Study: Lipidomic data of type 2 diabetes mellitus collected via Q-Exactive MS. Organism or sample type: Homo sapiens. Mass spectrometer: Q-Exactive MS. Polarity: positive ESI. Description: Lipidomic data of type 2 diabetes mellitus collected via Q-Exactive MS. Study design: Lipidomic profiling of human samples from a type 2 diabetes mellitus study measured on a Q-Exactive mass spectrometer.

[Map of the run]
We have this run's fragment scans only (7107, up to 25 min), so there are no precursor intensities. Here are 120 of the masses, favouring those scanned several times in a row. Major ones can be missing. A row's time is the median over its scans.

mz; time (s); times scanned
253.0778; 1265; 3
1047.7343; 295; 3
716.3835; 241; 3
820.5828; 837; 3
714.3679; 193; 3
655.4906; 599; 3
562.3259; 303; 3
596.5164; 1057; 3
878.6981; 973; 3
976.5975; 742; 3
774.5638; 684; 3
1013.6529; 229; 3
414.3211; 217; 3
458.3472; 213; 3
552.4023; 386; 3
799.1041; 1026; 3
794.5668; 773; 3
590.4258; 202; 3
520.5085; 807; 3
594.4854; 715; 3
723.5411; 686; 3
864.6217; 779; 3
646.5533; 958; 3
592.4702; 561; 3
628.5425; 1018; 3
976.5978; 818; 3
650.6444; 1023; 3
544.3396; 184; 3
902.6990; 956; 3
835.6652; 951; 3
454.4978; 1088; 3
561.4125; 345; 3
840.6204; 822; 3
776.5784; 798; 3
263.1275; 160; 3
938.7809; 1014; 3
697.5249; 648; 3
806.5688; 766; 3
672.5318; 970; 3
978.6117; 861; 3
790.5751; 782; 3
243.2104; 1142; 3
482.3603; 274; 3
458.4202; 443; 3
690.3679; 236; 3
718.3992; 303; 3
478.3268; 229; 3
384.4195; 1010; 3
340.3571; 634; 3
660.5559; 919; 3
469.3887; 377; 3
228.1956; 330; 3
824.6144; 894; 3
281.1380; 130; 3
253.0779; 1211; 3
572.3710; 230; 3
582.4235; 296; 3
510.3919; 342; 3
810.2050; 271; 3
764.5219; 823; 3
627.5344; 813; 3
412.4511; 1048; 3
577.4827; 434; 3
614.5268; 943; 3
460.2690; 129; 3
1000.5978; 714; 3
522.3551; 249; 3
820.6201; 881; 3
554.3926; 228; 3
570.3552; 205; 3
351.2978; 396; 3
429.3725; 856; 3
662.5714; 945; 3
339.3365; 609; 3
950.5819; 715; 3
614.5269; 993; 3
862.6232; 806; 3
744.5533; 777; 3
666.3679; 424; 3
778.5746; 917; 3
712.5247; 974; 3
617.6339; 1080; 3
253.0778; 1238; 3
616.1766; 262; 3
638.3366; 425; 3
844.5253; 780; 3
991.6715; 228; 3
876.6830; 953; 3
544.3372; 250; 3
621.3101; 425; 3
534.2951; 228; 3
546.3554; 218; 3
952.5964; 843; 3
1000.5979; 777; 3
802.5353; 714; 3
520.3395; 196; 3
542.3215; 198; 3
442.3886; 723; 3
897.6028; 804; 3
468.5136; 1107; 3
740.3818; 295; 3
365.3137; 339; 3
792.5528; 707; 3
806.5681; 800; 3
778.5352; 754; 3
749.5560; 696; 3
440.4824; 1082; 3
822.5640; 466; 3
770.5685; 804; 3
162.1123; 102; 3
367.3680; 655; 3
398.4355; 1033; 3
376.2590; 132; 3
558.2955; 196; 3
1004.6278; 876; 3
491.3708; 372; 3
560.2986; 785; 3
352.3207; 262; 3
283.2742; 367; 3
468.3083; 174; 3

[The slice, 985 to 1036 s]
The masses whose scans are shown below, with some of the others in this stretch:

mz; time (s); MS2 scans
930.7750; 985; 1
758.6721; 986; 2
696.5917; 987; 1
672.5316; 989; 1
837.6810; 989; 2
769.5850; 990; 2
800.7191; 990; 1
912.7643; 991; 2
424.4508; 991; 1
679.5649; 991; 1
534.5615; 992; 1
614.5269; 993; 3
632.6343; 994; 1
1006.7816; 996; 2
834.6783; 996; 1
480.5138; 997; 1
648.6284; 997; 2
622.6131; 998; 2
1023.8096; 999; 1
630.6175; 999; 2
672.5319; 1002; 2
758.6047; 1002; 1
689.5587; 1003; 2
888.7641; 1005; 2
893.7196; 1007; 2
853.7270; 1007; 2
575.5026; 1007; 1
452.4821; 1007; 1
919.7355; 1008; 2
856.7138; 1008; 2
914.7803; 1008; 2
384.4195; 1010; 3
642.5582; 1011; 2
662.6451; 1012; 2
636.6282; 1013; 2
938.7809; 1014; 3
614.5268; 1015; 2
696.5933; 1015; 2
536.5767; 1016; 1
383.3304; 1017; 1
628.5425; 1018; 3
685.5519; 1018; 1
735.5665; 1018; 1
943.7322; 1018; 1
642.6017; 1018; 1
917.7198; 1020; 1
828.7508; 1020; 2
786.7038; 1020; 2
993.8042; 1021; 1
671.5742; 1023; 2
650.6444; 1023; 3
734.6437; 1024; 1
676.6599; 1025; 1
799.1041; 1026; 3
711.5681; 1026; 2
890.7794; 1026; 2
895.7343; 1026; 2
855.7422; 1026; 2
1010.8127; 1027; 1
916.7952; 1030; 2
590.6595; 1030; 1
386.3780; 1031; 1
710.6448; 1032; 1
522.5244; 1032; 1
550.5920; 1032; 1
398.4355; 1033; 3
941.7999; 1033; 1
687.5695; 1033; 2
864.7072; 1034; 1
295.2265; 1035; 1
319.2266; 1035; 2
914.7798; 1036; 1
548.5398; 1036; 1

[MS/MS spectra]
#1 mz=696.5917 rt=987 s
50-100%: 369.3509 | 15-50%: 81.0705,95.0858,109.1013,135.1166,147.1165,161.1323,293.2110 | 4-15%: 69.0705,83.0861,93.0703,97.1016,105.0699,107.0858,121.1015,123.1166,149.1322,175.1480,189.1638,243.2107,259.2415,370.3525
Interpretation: Ion C45H78NO4+, likely [M+NH4]+ of C45H74O4; structure open. Likely class: Steroids and steroid derivatives.
Assigned peaks:
  69.0705 = C5H9+
  81.0705 = C6H9+
  83.0861 = C6H11+
  93.0703 = C7H9+
  95.0858 = C7H11+
  97.1016 = C7H13+
  105.0699 = C8H9+
  107.0858 = C8H11+
  109.1013 = C8H13+
  121.1015 = C9H13+
  123.1166 = C9H15+
  135.1166 = C10H15+
  147.1165 = C11H15+
  149.1322 = C11H17+
  161.1323 = C12H17+
  175.1480 = C13H19+
  189.1638 = C14H21+
  243.2107 = C18H27+
  293.2110 = C18H29O3+

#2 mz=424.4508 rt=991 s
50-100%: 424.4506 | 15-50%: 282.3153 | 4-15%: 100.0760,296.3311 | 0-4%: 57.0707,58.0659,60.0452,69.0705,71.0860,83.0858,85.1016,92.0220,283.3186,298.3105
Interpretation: The ion is C28H58NO+.
Assigned peaks:
  57.0707 = C4H9+
  58.0659 = C3H8N+
  60.0452 = C2H6NO+
  69.0705 = C5H9+
  71.0860 = C5H11+
  85.1016 = C6H13+
  100.0760 = C5H10NO+
  282.3153 = C19H40N+
  296.3311 = C20H42N+
  298.3105 = C19H40NO+
  424.4506 = C28H58NO+ (precursor)

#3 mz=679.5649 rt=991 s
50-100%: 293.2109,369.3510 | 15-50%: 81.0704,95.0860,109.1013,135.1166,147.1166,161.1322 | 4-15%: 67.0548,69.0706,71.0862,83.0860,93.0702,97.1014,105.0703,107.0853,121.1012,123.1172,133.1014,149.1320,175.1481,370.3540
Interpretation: Elutes with scan 1, and together they fit one molecule, C45H74O4, as [M+NH4]+ there and [M+H]+ here. That would make the ion C45H75O4+.
Assigned peaks:
  67.0548 = C5H7+
  69.0706 = C5H9+
  71.0862 = C5H11+
  81.0704 = C6H9+
  83.0860 = C6H11+
  93.0702 = C7H9+
  95.0860 = C7H11+
  97.1014 = C7H13+
  105.0703 = C8H9+
  107.0853 = C8H11+
  109.1013 = C8H13+
  121.1012 = C9H13+
  123.1172 = C9H15+
  133.1014 = C10H13+
  135.1166 = C10H15+
  147.1166 = C11H15+
  149.1320 = C11H17+
  161.1322 = C12H17+
  175.1481 = C13H19+

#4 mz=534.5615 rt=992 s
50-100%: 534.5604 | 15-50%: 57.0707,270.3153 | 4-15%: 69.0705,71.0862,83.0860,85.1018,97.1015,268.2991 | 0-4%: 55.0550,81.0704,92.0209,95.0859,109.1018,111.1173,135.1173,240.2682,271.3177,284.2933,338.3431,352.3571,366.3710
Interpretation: Ion C36H72NO+, likely [M+H]+ of C36H71NO; structure open.
Ranked candidates for C36H71NO [M+H]+:
  N-octadecyloctadec-9-enamide, CCCCCCCCC=CCCCCCCCC(=O)NCCCCCCCCCCCCCCCCCC (48%)
  something else (52%)
Assigned peaks:
  55.0550 = C4H7+
  57.0707 = C4H9+
  69.0705 = C5H9+
  71.0862 = C5H11+
  81.0704 = C6H9+
  83.0860 = C6H11+
  85.1018 = C6H13+
  95.0859 = C7H11+
  97.1015 = C7H13+
  111.1173 = C8H15+
  135.1173 = C10H15+
  270.3153 = C18H40N+
  338.3431 = C22H44NO+
  534.5604 = C36H72NO+ (precursor)

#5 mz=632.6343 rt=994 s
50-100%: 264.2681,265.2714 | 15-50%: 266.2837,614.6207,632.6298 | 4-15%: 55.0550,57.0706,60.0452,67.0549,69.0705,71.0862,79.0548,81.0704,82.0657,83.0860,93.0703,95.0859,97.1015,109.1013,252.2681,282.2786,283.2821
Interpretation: Fragments are those of a ceramide. Mass fits Cer 18:1;O2/24:0, C42H83NO3, as [M+H-H2O]+.
Assigned peaks:
  55.0550 = C4H7+
  57.0706 = C4H9+
  60.0452 = C2H6NO+
  67.0549 = C5H7+
  69.0705 = C5H9+
  71.0862 = C5H11+
  79.0548 = C6H7+
  81.0704 = C6H9+
  82.0657 = C5H8N+
  83.0860 = C6H11+
  93.0703 = C7H9+
  95.0859 = C7H11+
  97.1015 = C7H13+
  109.1013 = C8H13+
  632.6298 = C42H82NO2+ (precursor)

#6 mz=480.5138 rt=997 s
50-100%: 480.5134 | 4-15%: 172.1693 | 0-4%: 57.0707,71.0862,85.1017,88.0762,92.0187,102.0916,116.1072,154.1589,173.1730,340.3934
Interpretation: Ion C32H66NO+, likely [M+H]+ of C32H65NO; structure open.
Ranked candidates for C32H65NO [M+H]+:
  CCCCCCCCCCCCCCCCCCCCCCN(C)C(=O)CCCCCCCC (in silico) (15%)
  something else (85%)
Assigned peaks:
  57.0707 = C4H9+
  71.0862 = C5H11+
  85.1017 = C6H13+
  88.0762 = C4H10NO+
  102.0916 = C5H12NO+
  116.1072 = C6H14NO+
  154.1589 = C10H20N+
  172.1693 = C10H22NO+
  480.5134 = C32H66NO+ (precursor)

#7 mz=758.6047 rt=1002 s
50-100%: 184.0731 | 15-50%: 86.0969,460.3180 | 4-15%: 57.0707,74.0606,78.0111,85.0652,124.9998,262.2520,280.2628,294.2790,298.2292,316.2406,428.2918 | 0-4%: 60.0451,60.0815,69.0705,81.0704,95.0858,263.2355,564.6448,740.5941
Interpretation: The ion is C43H85NO7P+.
Assigned peaks:
  57.0707 = C4H9+
  74.0606 = C3H8NO+
  85.0652 = C5H9O+
  86.0969 = C5H12N+
  124.9998 = C2H6O4P+
  184.0731 = C5H15NO4P+
  294.2790 = C19H36NO+

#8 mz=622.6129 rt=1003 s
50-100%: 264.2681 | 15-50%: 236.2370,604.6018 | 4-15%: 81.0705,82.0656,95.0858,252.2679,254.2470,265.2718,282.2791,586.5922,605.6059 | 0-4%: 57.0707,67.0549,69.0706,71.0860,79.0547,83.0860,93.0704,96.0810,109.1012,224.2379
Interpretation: Fragments are those of a ceramide. Mass fits Cer 18:1;O2/22:0, C40H79NO3, as [M+H]+.
Assigned peaks:
  81.0705 = C6H9+
  82.0656 = C5H8N+
  95.0858 = C7H11+
  236.2370 = C16H30N+
  282.2791 = C18H36NO+
  586.5922 = C40H76NO+ loss of 2 H2O

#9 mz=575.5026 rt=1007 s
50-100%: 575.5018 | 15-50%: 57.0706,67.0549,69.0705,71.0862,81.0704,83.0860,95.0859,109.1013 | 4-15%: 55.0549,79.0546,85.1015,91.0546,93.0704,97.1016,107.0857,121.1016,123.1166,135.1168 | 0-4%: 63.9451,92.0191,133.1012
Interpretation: The ion is C37H67O4+.
Assigned peaks:
  55.0549 = C4H7+
  57.0706 = C4H9+
  67.0549 = C5H7+
  69.0705 = C5H9+
  71.0862 = C5H11+
  79.0546 = C6H7+
  81.0704 = C6H9+
  83.0860 = C6H11+
  85.1015 = C6H13+
  91.0546 = C7H7+
  93.0704 = C7H9+
  95.0859 = C7H11+
  97.1016 = C7H13+
  107.0857 = C8H11+
  109.1013 = C8H13+
  121.1016 = C9H13+
  123.1166 = C9H15+
  133.1012 = C10H13+
  135.1168 = C10H15+
  575.5018 = C37H67O4+ (precursor)

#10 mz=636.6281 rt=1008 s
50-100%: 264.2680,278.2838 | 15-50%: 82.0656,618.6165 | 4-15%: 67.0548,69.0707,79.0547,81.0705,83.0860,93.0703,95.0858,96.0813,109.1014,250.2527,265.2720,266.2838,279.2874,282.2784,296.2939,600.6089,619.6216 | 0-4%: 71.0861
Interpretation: ceramide; Cer 41:1;O2; C41H81NO3; [M+H]+.
Assigned peaks:
  67.0548 = C5H7+
  69.0707 = C5H9+
  79.0547 = C6H7+
  81.0705 = C6H9+
  82.0656 = C5H8N+
  83.0860 = C6H11+
  93.0703 = C7H9+
  95.0858 = C7H11+
  96.0813 = C6H10N+
  109.1014 = C8H13+
  250.2527 = C17H32N+
  600.6089 = C41H78NO+ loss of 2 H2O

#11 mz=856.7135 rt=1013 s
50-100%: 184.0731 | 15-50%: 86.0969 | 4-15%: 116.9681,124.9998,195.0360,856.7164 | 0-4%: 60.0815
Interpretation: [M+H]+ of PC O-42:2, C50H98NO7P (rule-based lipid annotation).
Assigned peaks:
  86.0969 = C5H12N+
  124.9998 = C2H6O4P+
  184.0731 = C5H15NO4P+
  856.7164 = C50H99NO7P+ (precursor)

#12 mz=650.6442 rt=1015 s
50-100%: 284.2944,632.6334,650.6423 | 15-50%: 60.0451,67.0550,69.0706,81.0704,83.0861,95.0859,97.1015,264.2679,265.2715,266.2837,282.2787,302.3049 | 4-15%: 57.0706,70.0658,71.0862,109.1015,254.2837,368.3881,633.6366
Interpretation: Cer 18:1;O2/24:0, C42H83NO3, [M+H]+; ceramide by its class-specific fragments.
Assigned peaks:
  57.0706 = C4H9+
  60.0451 = C2H6NO+
  67.0550 = C5H7+
  69.0706 = C5H9+
  70.0658 = C4H8N+
  71.0862 = C5H11+
  81.0704 = C6H9+
  83.0861 = C6H11+
  95.0859 = C7H11+
  97.1015 = C7H13+
  109.1015 = C8H13+
  650.6423 = C42H84NO3+ (precursor)

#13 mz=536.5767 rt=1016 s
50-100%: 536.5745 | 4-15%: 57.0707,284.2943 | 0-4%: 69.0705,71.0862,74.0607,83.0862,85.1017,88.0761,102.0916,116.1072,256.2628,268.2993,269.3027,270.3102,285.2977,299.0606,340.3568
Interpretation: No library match. Formula: undetermined. Low-mass fragments fit 116.1072 C6H14NO+, 102.0916 C5H12NO+, 88.0761 C4H10NO+, 85.1017 C6H13+, 83.0862 C6H11+, 74.0607 C3H8NO+, 71.0862 C5H11+, 69.0705 C5H9+.

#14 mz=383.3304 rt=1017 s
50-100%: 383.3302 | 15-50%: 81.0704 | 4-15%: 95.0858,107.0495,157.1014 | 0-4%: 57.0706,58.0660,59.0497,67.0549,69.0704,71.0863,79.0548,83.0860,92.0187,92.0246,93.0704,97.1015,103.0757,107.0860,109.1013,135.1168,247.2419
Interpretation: Tentatively 3,5-cholestadien-7-one, CC(C)CCCC(C)C1CCC2C3C(=O)C=C4C=CCCC4(C)C3CCC12C or a related isomer (C27H42O, [M+H]+).
Ranked candidates for C27H42O [M+H]+:
  3,5-cholestadien-7-one, CC(C)CCCC(C)C1CCC2C3C(=O)C=C4C=CCCC4(C)C3CCC12C (41%)
  CC(C)CCCC(C)C1CCC2C3=CC=C4CC(=O)CCC4(C)C3CCC21C (20%)
  CC(C)CCCC(C)C1CCC2C3=CC(=O)C4CC=CCC4(C)C3CCC21C (6%)
  something else (33%)
Assigned peaks:
  57.0706 = C4H9+
  59.0497 = C3H7O+
  67.0549 = C5H7+
  69.0704 = C5H9+
  79.0548 = C6H7+
  81.0704 = C6H9+
  83.0860 = C6H11+
  93.0704 = C7H9+
  95.0858 = C7H11+
  97.1015 = C7H13+
  107.0495 = C7H7O+
  107.0860 = C8H11+
  109.1013 = C8H13+
  135.1168 = C10H15+
  157.1014 = C12H13+
  247.2419 = C18H31+
  383.3302 = C27H43O+ (precursor)

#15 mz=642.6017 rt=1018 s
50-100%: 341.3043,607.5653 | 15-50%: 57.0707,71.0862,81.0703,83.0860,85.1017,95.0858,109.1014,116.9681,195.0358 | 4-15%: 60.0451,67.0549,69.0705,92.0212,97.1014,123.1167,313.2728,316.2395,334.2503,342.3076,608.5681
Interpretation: diacylglycerol; DG 18:0_18:0; C39H76O5; [M+NH4]+.
Assigned peaks:
  57.0707 = C4H9+
  60.0451 = C2H6NO+
  67.0549 = C5H7+
  69.0705 = C5H9+
  71.0862 = C5H11+
  81.0703 = C6H9+
  83.0860 = C6H11+
  85.1017 = C6H13+
  95.0858 = C7H11+
  97.1014 = C7H13+
  109.1014 = C8H13+
  123.1167 = C9H15+

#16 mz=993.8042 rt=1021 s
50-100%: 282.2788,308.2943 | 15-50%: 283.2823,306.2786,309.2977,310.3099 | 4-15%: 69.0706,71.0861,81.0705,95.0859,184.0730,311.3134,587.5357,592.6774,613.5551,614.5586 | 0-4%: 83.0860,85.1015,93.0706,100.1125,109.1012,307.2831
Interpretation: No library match. Formula: undetermined. Low-mass fragments fit 95.0859 C7H11+, 81.0705 C6H9+.

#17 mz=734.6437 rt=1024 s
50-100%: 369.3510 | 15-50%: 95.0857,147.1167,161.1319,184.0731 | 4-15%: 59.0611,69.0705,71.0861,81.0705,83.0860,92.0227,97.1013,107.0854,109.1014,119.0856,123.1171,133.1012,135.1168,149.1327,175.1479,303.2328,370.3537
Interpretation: Ion C49H84NO3+, likely [M+NH4]+ of C49H80O3; structure open.

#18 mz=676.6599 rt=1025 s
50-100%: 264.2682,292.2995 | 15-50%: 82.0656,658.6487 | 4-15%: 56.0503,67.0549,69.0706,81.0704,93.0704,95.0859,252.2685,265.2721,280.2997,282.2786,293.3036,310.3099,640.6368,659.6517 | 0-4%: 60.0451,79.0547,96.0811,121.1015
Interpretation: ceramide; Cer 44:2;O2; C44H85NO3; [M+H]+. Only the total of carbons and double bonds is known.
Assigned peaks:
  56.0503 = C3H6N+
  67.0549 = C5H7+
  69.0706 = C5H9+
  81.0704 = C6H9+
  82.0656 = C5H8N+
  93.0704 = C7H9+
  95.0859 = C7H11+
  252.2685 = C17H34N+
  280.2997 = C19H38N+

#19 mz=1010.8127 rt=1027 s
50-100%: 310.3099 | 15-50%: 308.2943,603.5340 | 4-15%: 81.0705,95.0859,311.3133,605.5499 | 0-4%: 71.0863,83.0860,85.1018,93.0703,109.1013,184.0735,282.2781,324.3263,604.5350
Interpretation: Tentative composition C59H113NO9P+.

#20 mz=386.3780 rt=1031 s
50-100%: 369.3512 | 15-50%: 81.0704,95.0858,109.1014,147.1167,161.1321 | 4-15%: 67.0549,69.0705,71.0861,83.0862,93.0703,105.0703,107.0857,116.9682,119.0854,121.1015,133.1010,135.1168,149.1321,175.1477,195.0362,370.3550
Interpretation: The ion is C27H48N+.
Assigned peaks:
  67.0549 = C5H7+
  69.0705 = C5H9+
  71.0861 = C5H11+
  81.0704 = C6H9+
  83.0862 = C6H11+
  93.0703 = C7H9+
  95.0858 = C7H11+
  105.0703 = C8H9+
  107.0857 = C8H11+
  109.1014 = C8H13+
  119.0854 = C9H11+
  121.1015 = C9H13+
  133.1010 = C10H13+
  135.1168 = C10H15+
  147.1167 = C11H15+
  149.1321 = C11H17+
  161.1321 = C12H17+
  175.1477 = C13H19+

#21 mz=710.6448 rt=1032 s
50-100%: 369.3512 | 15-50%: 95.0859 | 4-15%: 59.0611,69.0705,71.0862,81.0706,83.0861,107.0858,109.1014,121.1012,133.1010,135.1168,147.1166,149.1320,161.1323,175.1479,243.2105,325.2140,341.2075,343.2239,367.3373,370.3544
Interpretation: Tentative composition C47H84NO3+.

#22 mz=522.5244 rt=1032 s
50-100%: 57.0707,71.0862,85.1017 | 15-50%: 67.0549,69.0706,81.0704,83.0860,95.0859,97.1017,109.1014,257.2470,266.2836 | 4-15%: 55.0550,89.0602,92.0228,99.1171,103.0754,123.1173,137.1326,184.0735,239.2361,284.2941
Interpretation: The ion is C34H68NO2+.
Assigned peaks:
  55.0550 = C4H7+
  57.0707 = C4H9+
  67.0549 = C5H7+
  69.0706 = C5H9+
  71.0862 = C5H11+
  81.0704 = C6H9+
  83.0860 = C6H11+
  85.1017 = C6H13+
  95.0859 = C7H11+
  97.1017 = C7H13+
  99.1171 = C7H15+
  103.0754 = C5H11O2+
  109.1014 = C8H13+
  123.1173 = C9H15+
  137.1326 = C10H17+

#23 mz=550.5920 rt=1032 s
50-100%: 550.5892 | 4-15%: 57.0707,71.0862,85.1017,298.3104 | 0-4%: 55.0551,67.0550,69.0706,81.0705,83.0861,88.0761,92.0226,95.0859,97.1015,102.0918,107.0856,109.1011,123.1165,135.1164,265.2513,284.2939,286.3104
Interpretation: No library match. Formula: undetermined. Low-mass fragments fit 109.1011 C8H13+, 107.0856 C8H11+, 102.0918 C5H12NO+, 97.1015 C7H13+, 95.0859 C7H11+, 88.0761 C4H10NO+, 85.1017 C6H13+, 83.0861 C6H11+, 81.0705 C6H9+, 71.0862 C5H11+, 69.0706 C5H9+.

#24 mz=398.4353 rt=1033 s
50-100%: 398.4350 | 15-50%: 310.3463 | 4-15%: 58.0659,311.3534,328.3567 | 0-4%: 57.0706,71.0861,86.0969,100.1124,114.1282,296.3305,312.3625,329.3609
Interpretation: The ion is C26H56NO+.

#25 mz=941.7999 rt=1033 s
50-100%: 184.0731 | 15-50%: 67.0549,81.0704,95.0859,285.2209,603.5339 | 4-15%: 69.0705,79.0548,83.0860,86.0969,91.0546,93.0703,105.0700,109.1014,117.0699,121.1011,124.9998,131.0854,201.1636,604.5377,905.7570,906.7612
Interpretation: Tentative composition C55H110N2O7P+. A better scan would help confirm this.
Assigned peaks:
  67.0549 = C5H7+
  69.0705 = C5H9+
  79.0548 = C6H7+
  81.0704 = C6H9+
  83.0860 = C6H11+
  86.0969 = C5H12N+
  91.0546 = C7H7+
  93.0703 = C7H9+
  95.0859 = C7H11+
  105.0700 = C8H9+
  109.1014 = C8H13+
  117.0699 = C9H9+
  121.1011 = C9H13+
  124.9998 = C2H6O4P+
  131.0854 = C10H11+
  184.0731 = C5H15NO4P+
  201.1636 = C15H21+

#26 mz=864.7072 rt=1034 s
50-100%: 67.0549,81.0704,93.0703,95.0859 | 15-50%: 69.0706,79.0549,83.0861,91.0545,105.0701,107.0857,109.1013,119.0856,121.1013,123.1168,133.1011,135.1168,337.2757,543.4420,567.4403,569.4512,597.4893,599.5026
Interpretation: [M+NH4]+ of TG 52:8, C55H90O6 (rule-based lipid annotation). Sum composition; the individual chains are not resolved.
Assigned peaks:
  67.0549 = C5H7+
  69.0706 = C5H9+
  79.0549 = C6H7+
  81.0704 = C6H9+
  83.0861 = C6H11+
  91.0545 = C7H7+
  93.0703 = C7H9+
  95.0859 = C7H11+
  105.0701 = C8H9+
  107.0857 = C8H11+
  109.1013 = C8H13+
  119.0856 = C9H11+
  121.1013 = C9H13+
  123.1168 = C9H15+
  133.1011 = C10H13+
  135.1168 = C10H15+
  337.2757 = C21H37O3+
  543.4420 = C35H59O4+
  597.4893 = C39H65O4+

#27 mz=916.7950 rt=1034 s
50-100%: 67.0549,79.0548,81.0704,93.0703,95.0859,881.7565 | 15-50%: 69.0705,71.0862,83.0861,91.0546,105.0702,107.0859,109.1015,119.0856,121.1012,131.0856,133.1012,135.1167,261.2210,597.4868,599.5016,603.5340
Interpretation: Tentative composition C57H106NO7+.
Assigned peaks:
  67.0549 = C5H7+
  69.0705 = C5H9+
  71.0862 = C5H11+
  79.0548 = C6H7+
  81.0704 = C6H9+
  83.0861 = C6H11+
  91.0546 = C7H7+
  93.0703 = C7H9+
  95.0859 = C7H11+
  105.0702 = C8H9+
  107.0859 = C8H11+
  109.1015 = C8H13+
  119.0856 = C9H11+
  121.1012 = C9H13+
  131.0856 = C10H11+
  133.1012 = C10H13+
  135.1167 = C10H15+

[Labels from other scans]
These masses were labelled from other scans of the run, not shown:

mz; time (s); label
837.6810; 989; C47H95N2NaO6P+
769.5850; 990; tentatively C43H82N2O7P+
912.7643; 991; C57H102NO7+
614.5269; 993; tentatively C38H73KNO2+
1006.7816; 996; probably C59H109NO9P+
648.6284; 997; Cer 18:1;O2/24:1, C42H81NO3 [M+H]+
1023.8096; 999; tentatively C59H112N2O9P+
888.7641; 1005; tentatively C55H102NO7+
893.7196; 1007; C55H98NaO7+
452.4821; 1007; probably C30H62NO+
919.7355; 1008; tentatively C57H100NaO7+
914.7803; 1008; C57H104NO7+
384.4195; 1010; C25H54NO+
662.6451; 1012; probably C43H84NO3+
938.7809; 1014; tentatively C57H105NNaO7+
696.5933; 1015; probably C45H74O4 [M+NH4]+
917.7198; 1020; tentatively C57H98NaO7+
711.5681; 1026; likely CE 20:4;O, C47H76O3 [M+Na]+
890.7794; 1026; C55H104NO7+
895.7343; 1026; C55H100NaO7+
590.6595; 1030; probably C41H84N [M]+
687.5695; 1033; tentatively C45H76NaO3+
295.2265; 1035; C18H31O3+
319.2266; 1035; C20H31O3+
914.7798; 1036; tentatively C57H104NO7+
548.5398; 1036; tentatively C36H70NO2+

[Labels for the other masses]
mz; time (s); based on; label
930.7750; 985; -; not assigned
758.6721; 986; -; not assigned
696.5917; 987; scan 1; probably C45H74O4 [M+NH4]+
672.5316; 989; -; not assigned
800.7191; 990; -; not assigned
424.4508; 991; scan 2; C28H58NO+
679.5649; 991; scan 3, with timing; probably [M+H]+ of the molecule that gives 696.5917 (C45H74O4)
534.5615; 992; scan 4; probably C36H71NO [M+H]+
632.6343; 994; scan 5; Cer 18:1;O2/24:0, C42H83NO3 [M+H-H2O]+
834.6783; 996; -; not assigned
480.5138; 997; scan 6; probably C32H65NO [M+H]+
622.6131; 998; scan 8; Cer 18:1;O2/22:0, C40H79NO3 [M+H]+
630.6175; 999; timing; probably [M+H-H2O]+ of the molecule that gives 648.6284 (Cer 18:1;O2/24:1)
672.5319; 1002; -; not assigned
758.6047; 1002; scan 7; C43H85NO7P+
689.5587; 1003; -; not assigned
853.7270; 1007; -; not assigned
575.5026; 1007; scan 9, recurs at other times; C37H67O4+ (perhaps background, or a peak's tail)
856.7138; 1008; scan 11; PC O-42:2, C50H98NO7P [M+H]+
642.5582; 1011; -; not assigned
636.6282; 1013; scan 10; Cer 41:1;O2, C41H81NO3 [M+H]+
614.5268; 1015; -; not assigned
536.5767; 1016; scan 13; not assigned
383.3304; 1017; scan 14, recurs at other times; tentatively 3,5-cholestadien-7-one or an isomer, C27H42O [M+H]+ (perhaps background, or a peak's tail)
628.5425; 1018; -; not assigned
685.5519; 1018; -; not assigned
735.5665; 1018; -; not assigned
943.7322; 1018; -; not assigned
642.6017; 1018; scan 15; DG 18:0_18:0, C39H76O5 [M+NH4]+
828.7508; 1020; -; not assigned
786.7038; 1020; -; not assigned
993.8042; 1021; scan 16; not assigned
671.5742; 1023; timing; probably [M+H-H2O]+ of the molecule that gives 711.5681 (likely CE 20:4;O)
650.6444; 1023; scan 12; Cer 18:1;O2/24:0, C42H83NO3 [M+H]+
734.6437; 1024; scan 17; probably C49H80O3 [M+NH4]+
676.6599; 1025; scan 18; Cer 44:2;O2, C44H85NO3 [M+H]+
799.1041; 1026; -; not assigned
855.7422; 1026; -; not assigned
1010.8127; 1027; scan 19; tentatively C59H113NO9P+
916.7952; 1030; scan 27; tentatively C57H106NO7+
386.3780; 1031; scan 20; C27H48N+
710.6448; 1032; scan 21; tentatively C47H84NO3+
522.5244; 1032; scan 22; C34H68NO2+
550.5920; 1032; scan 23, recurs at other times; not assigned (perhaps background, or a peak's tail)
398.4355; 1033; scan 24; probably C26H56NO+
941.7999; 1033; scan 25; tentatively C55H110N2O7P+
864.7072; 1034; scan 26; TG 52:8, C55H90O6 [M+NH4]+

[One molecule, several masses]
- At 987 s, 2 masses probably come from one molecule, C45H74O4: 696.5917 [M+NH4]+ and 679.5649 [M+H]+.
- At 997 s, 2 masses probably come from one molecule, Cer 18:1;O2/24:1 (C42H81NO3): 648.6284 [M+H]+ and 630.6175 [M+H-H2O]+.
- At 1026 s, 2 masses probably come from one molecule, likely CE 20:4;O (C47H76O3): 711.5681 [M+Na]+ and 671.5742 [M+H-H2O]+.